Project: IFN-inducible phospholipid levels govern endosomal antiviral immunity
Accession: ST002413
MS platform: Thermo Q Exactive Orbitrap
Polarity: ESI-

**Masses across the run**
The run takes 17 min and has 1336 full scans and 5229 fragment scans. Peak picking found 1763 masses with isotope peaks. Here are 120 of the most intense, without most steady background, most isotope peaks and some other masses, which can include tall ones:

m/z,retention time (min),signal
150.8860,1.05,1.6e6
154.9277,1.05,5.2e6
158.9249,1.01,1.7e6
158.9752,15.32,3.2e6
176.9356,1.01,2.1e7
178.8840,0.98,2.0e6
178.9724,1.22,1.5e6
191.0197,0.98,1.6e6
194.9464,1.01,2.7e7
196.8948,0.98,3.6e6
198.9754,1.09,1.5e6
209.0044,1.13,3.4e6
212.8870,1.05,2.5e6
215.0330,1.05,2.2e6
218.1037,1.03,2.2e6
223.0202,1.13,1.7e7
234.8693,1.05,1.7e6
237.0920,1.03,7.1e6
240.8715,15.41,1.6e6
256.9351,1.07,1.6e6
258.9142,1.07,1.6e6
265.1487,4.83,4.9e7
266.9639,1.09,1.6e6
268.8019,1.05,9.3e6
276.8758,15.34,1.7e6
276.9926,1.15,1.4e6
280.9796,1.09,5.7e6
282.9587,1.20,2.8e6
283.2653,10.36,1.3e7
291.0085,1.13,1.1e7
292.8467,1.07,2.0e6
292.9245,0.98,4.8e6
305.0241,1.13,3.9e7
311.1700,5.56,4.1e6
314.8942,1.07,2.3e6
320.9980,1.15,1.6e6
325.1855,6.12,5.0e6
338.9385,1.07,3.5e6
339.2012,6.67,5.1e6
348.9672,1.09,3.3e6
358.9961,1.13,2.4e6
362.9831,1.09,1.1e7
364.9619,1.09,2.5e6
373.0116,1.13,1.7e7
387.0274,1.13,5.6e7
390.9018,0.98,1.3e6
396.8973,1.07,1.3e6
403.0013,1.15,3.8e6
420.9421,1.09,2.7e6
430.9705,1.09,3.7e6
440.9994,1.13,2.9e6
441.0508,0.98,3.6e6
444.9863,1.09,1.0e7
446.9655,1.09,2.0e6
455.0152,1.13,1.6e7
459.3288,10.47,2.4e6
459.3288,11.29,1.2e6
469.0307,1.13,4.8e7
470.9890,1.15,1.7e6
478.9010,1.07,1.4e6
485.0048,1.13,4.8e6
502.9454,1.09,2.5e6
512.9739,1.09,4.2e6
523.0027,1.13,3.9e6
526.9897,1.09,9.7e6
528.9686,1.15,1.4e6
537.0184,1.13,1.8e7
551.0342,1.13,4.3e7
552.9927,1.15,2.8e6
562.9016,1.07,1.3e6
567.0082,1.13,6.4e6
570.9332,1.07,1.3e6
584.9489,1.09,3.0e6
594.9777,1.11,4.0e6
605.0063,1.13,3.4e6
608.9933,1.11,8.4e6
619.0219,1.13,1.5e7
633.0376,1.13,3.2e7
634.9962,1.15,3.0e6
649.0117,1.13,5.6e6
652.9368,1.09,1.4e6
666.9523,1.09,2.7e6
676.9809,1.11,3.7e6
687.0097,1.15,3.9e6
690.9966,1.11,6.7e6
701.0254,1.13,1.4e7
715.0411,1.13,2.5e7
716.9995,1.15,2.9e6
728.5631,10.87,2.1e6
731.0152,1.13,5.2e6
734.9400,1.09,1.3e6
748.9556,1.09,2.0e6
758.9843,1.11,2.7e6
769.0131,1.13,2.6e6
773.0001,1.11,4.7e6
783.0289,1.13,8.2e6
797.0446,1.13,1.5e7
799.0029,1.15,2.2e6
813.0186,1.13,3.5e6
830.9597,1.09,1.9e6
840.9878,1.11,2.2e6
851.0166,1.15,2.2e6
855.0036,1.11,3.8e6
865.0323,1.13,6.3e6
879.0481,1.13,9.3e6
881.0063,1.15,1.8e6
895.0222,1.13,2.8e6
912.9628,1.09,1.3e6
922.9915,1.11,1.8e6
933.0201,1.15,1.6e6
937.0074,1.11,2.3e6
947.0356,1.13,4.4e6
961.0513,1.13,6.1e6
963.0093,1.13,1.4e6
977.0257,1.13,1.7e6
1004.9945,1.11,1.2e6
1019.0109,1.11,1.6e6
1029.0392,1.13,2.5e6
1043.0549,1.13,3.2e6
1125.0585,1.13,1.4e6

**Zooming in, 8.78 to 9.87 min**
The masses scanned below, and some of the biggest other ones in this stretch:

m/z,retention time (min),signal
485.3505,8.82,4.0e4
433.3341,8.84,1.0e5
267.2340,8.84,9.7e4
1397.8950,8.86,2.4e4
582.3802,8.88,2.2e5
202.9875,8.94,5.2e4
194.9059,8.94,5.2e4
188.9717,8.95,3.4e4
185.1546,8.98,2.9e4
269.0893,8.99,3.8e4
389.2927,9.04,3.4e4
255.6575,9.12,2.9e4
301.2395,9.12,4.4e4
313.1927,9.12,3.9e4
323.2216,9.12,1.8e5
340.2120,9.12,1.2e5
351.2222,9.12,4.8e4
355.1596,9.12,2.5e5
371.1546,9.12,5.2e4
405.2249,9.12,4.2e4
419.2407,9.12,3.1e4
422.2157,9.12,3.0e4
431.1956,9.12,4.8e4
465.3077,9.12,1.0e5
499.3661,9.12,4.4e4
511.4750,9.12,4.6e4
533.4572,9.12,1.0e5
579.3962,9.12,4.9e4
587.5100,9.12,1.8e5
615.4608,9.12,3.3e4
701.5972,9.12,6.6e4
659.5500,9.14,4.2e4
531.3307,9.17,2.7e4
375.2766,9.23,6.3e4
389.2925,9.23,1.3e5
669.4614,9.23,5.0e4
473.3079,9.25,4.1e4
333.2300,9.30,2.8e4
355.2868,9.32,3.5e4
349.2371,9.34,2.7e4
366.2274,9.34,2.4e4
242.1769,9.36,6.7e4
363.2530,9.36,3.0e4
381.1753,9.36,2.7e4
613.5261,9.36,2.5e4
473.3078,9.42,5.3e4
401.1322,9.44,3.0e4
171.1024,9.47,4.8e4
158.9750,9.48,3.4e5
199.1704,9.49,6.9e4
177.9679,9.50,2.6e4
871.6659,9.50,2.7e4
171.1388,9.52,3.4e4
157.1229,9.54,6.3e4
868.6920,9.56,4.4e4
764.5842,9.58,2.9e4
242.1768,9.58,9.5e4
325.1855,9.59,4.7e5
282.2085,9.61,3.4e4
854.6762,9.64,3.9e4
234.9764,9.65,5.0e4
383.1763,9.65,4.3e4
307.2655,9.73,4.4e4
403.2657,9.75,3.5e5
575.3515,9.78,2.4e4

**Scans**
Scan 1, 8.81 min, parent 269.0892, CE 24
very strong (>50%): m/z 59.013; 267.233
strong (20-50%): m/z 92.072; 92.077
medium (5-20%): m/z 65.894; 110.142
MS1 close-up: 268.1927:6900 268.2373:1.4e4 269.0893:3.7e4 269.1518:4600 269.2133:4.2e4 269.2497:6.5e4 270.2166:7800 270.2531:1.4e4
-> No confident formula. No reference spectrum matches. The spectrum may be mixed.

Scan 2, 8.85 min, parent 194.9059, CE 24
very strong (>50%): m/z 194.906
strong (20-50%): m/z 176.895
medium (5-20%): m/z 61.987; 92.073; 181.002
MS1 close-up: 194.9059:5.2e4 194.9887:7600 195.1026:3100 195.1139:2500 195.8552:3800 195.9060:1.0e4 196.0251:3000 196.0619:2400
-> Reads as inorganic or metal-containing ion. This scan alone may not settle the call. (p = 0.78)

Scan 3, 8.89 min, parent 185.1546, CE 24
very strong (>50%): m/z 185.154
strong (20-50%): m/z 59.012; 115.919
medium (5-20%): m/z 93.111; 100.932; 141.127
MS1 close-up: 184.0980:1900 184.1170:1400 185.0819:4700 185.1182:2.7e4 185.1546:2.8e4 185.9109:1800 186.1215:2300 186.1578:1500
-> Tentative composition C11H21O2-. The spectrum may be mixed.

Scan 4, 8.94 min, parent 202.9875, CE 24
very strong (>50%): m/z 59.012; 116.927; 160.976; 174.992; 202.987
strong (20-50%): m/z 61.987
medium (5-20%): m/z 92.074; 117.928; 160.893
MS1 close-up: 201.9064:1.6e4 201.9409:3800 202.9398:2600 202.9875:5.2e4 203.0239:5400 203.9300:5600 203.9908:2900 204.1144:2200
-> Neutral losses: CO to 174.992, C2H2O to 160.976. No confident formula. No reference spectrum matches.

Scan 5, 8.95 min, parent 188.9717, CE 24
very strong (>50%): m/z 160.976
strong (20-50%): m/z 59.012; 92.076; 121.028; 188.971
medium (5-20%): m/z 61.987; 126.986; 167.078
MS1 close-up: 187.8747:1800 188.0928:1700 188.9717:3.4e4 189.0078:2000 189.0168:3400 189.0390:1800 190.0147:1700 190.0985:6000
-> Reads as inorganic or metal-containing ion. This scan alone may not settle the call. (p = 0.78)

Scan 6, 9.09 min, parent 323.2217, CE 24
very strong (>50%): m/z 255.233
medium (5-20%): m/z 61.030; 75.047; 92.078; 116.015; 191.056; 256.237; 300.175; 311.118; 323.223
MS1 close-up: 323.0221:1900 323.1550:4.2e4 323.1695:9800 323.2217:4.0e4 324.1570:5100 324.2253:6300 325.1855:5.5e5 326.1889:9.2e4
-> The ion is C17H32NaO4-. Another ion of the same compound would help confirm this. (p = 0.92).
Peak assignments: 61.030 C2H5O2- | 75.047 C3H7O2- | 255.233 C16H31O2- (loss of CHNaO2) | 323.223 C17H32NaO4- (precursor)

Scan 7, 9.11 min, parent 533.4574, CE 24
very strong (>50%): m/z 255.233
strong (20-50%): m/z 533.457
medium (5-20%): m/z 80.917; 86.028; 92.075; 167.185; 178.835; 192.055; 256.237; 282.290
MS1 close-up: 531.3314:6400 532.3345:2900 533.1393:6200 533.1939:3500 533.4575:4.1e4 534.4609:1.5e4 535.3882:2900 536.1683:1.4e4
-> The ion is C32H62NaO4-. Another ion of the same compound would help confirm this. (p = 0.96).
Peak assignments: 255.233 C16H31O2- | 533.457 C32H62NaO4- (precursor)

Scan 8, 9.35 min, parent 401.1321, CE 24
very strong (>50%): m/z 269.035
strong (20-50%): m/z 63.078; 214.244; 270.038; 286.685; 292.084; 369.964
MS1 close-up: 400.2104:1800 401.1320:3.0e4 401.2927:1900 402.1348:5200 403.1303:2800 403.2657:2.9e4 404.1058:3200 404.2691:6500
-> Formula candidates: C15H21N4O9- 0.15. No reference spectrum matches.

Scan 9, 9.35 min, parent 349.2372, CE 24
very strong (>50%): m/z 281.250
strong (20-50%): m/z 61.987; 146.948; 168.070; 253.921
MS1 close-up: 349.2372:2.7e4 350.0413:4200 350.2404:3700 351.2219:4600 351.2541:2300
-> Tentative composition C19H34NaO4-. Another ion of the same compound would help confirm this. Much of the strong signal is not assigned to this ion.

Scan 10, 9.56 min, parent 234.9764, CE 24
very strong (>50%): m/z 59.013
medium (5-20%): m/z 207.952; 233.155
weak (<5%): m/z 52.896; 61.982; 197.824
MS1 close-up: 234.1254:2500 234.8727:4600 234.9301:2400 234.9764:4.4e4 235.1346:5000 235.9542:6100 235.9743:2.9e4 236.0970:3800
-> Formula candidates: C6H4ClN2O6- 0.70. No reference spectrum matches.

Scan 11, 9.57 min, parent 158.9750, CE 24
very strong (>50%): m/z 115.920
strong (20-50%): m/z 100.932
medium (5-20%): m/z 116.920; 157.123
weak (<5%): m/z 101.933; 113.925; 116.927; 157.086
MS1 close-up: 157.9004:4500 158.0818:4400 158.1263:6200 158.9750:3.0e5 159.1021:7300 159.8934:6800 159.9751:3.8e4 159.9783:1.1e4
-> Reads as inorganic or metal-containing ion. (p = 0.80)

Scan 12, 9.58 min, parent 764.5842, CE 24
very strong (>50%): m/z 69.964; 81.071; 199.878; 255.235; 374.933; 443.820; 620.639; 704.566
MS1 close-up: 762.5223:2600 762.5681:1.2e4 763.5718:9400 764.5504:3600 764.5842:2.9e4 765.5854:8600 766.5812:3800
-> Tentatively the lipid PC O-32:0 (C40H82NO7P, [M+HCOO]-). Much of the strong signal is not assigned to this ion.

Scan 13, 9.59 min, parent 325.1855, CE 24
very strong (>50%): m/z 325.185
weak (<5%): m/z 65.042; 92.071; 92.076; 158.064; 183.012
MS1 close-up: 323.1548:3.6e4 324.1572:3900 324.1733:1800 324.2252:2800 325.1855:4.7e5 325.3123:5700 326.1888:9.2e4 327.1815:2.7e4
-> The ion is C18H29O3S-. This scan alone may not settle the call.

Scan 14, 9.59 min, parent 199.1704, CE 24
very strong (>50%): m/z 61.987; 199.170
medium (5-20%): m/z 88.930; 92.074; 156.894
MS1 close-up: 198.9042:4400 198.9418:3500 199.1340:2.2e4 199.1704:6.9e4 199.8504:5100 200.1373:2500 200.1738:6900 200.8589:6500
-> Reads as inorganic or metal-containing ion. (p = 0.80)

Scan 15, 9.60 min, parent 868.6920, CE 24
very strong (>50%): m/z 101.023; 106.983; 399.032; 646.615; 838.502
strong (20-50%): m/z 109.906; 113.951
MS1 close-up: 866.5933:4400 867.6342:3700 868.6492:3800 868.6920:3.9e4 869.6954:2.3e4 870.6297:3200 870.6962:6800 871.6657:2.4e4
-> Tentatively the lipid HexCer 42:2;O2 (C48H91NO8, [M+CH3COO]-).

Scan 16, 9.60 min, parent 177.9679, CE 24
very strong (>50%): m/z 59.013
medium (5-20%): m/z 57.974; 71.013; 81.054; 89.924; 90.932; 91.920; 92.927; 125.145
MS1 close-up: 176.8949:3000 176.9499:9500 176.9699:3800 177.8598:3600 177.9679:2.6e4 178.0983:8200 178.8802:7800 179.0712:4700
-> Reads as inorganic or metal-containing ion. (p = 0.80)

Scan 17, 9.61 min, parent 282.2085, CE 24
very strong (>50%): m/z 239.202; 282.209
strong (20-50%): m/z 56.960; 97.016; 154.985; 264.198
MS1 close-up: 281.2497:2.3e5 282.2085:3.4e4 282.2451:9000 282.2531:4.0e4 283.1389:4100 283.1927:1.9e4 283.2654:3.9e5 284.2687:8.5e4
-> Tentative composition C16H28NO3-. (p = 0.71) The spectrum may be mixed.
Peak assignments: 239.202 C15H27O2- (loss of HNCO) | 264.198 C16H26NO2- (loss of H2O) | 282.209 C16H28NO3- (precursor)

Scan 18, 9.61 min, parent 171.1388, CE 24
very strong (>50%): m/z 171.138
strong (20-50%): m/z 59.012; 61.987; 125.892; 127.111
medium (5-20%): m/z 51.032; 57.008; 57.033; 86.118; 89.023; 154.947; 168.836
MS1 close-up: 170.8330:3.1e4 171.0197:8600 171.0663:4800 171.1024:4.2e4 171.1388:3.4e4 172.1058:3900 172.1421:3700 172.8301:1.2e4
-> No confident formula. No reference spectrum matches. The spectrum may be mixed.

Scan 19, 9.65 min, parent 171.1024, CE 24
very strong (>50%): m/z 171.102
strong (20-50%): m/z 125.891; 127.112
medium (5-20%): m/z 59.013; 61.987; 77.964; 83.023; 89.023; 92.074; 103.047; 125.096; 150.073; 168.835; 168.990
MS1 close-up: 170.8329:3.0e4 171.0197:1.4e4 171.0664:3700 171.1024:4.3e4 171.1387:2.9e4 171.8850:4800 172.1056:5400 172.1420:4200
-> Neutral losses: CO2 to 127.112, CH2O2 to 125.096. No confident formula. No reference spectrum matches. The spectrum may be mixed.

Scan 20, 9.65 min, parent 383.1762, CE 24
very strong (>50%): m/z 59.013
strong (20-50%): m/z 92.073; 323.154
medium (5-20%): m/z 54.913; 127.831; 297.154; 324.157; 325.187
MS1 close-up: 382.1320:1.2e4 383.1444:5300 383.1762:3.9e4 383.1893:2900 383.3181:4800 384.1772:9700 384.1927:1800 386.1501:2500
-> Neutral losses: C2H4O2 to 323.154. Formula candidates: C25H23N2O2- 0.41; C22H24FN2O3- 0.17. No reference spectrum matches.

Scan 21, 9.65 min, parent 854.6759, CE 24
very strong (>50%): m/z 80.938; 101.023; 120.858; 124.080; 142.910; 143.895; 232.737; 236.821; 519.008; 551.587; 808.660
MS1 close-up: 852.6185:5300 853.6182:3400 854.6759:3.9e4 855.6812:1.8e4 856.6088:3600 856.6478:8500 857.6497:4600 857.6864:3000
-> Elutes with scan 15, and the two masses fit one molecule, C48H91NO8, as [M+CH3COO]- there and [M+HCOO]- here. The ion is then C49H92NO10-.

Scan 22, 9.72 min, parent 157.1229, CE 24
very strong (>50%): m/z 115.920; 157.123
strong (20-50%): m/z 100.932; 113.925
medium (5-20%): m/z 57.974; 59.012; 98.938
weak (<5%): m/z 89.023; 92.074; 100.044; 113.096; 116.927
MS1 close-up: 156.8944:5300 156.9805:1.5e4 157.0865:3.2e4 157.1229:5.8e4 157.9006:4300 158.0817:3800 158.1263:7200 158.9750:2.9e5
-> Tentative composition C9H17O2-. Much of the strong signal is not assigned to this ion. The spectrum may be mixed.

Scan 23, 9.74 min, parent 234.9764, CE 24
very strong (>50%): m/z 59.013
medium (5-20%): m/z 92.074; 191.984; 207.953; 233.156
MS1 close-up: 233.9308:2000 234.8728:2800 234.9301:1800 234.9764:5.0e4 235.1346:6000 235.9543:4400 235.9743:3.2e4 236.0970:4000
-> Formula candidates: C6H4ClN2O6- 0.64. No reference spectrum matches.

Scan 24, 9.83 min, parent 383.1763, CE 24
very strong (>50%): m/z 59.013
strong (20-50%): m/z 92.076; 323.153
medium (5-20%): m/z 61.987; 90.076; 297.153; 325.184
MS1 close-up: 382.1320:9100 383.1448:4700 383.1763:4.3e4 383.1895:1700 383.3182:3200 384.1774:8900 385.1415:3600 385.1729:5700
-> Neutral losses: C2H4O2 to 323.153. Formula candidates: C22H24FN2O3- 0.14. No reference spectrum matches.

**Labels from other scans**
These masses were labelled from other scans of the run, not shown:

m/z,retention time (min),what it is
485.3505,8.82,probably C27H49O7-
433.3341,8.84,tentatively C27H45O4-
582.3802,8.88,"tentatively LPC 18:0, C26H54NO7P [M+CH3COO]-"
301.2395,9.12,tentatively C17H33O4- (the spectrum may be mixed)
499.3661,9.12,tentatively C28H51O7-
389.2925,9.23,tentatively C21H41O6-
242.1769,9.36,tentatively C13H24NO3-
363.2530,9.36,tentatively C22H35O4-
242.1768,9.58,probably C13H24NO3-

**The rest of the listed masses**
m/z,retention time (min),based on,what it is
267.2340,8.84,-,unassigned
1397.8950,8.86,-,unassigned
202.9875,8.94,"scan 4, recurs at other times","unassigned (perhaps background, or a peak's tail)"
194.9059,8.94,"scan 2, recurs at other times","probably an inorganic or metal-containing ion (perhaps background, or a peak's tail)"
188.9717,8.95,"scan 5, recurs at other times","probably an inorganic or metal-containing ion (perhaps background, or a peak's tail)"
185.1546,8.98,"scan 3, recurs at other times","tentatively C11H21O2- (the spectrum may be mixed) (perhaps background, or a peak's tail)"
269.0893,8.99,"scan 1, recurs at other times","unassigned (perhaps background, or a peak's tail)"
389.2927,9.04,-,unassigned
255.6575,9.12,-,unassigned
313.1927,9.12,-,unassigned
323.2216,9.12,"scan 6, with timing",probably [M-H+HCOONa]- of the molecule that gives 301.2395 (tentatively C16H32O2)
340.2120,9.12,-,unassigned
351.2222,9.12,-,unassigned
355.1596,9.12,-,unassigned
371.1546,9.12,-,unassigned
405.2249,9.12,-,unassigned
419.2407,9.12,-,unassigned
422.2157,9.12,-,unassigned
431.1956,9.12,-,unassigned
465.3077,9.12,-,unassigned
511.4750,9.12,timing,probably [2M-H]- of the molecule that gives 301.2395 (tentatively C16H32O2)
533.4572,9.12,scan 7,probably C32H62NaO4-
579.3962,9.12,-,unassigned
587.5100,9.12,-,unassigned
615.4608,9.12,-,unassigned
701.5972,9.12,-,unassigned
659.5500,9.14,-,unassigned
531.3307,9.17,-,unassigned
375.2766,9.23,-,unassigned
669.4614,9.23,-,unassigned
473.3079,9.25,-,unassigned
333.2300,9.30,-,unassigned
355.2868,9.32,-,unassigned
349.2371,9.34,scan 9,tentatively C19H34NaO4- (the spectrum may be mixed)
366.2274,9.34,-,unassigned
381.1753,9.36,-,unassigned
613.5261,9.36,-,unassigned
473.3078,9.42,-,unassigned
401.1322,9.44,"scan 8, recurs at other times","unassigned (perhaps background, or a peak's tail)"
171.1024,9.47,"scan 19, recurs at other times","unassigned (perhaps background, or a peak's tail)"
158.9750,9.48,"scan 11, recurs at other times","probably an inorganic or metal-containing ion (perhaps background, or a peak's tail)"
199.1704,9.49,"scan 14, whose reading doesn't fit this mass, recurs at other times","unassigned (perhaps background, or a peak's tail)"
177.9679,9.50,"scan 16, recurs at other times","probably an inorganic or metal-containing ion (perhaps background, or a peak's tail)"
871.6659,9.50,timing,probably [M+NO3]- of the molecule that gives 868.6920 (tentatively HexCer 42:2;O2)
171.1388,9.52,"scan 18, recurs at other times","unassigned (perhaps background, or a peak's tail)"
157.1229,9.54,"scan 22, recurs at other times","tentatively C9H17O2- (the spectrum may be mixed) (perhaps background, or a peak's tail)"
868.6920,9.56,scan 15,"tentatively HexCer 42:2;O2, C48H91NO8 [M+CH3COO]-"
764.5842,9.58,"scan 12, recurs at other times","tentatively PC O-32:0, C40H82NO7P [M+HCOO]- (the spectrum may be mixed) (perhaps background, or a peak's tail)"
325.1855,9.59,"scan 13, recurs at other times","probably C18H29O3S- (perhaps background, or a peak's tail)"
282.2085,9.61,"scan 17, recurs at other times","tentatively C16H28NO3- (the spectrum may be mixed) (perhaps background, or a peak's tail)"
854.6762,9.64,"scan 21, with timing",probably [M+HCOO]- of the molecule that gives 868.6920 (tentatively HexCer 42:2;O2)
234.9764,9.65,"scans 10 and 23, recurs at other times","unassigned (perhaps background, or a peak's tail)"
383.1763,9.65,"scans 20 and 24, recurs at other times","unassigned (perhaps background, or a peak's tail)"
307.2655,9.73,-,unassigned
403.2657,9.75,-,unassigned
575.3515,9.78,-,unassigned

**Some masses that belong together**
- At 9.12 min, 3 masses probably come from one molecule, C16H32O2: 301.2395 [M+HCOO]-, 323.2216 [M-H+HCOONa]- and 511.4750 [2M-H]-.
- At 9.56 min, 3 masses probably come from one molecule, tentatively HexCer 42:2;O2 (C48H91NO8): 868.6920 [M+CH3COO]-, 854.6762 [M+HCOO]- and 871.6659 [M+NO3]-.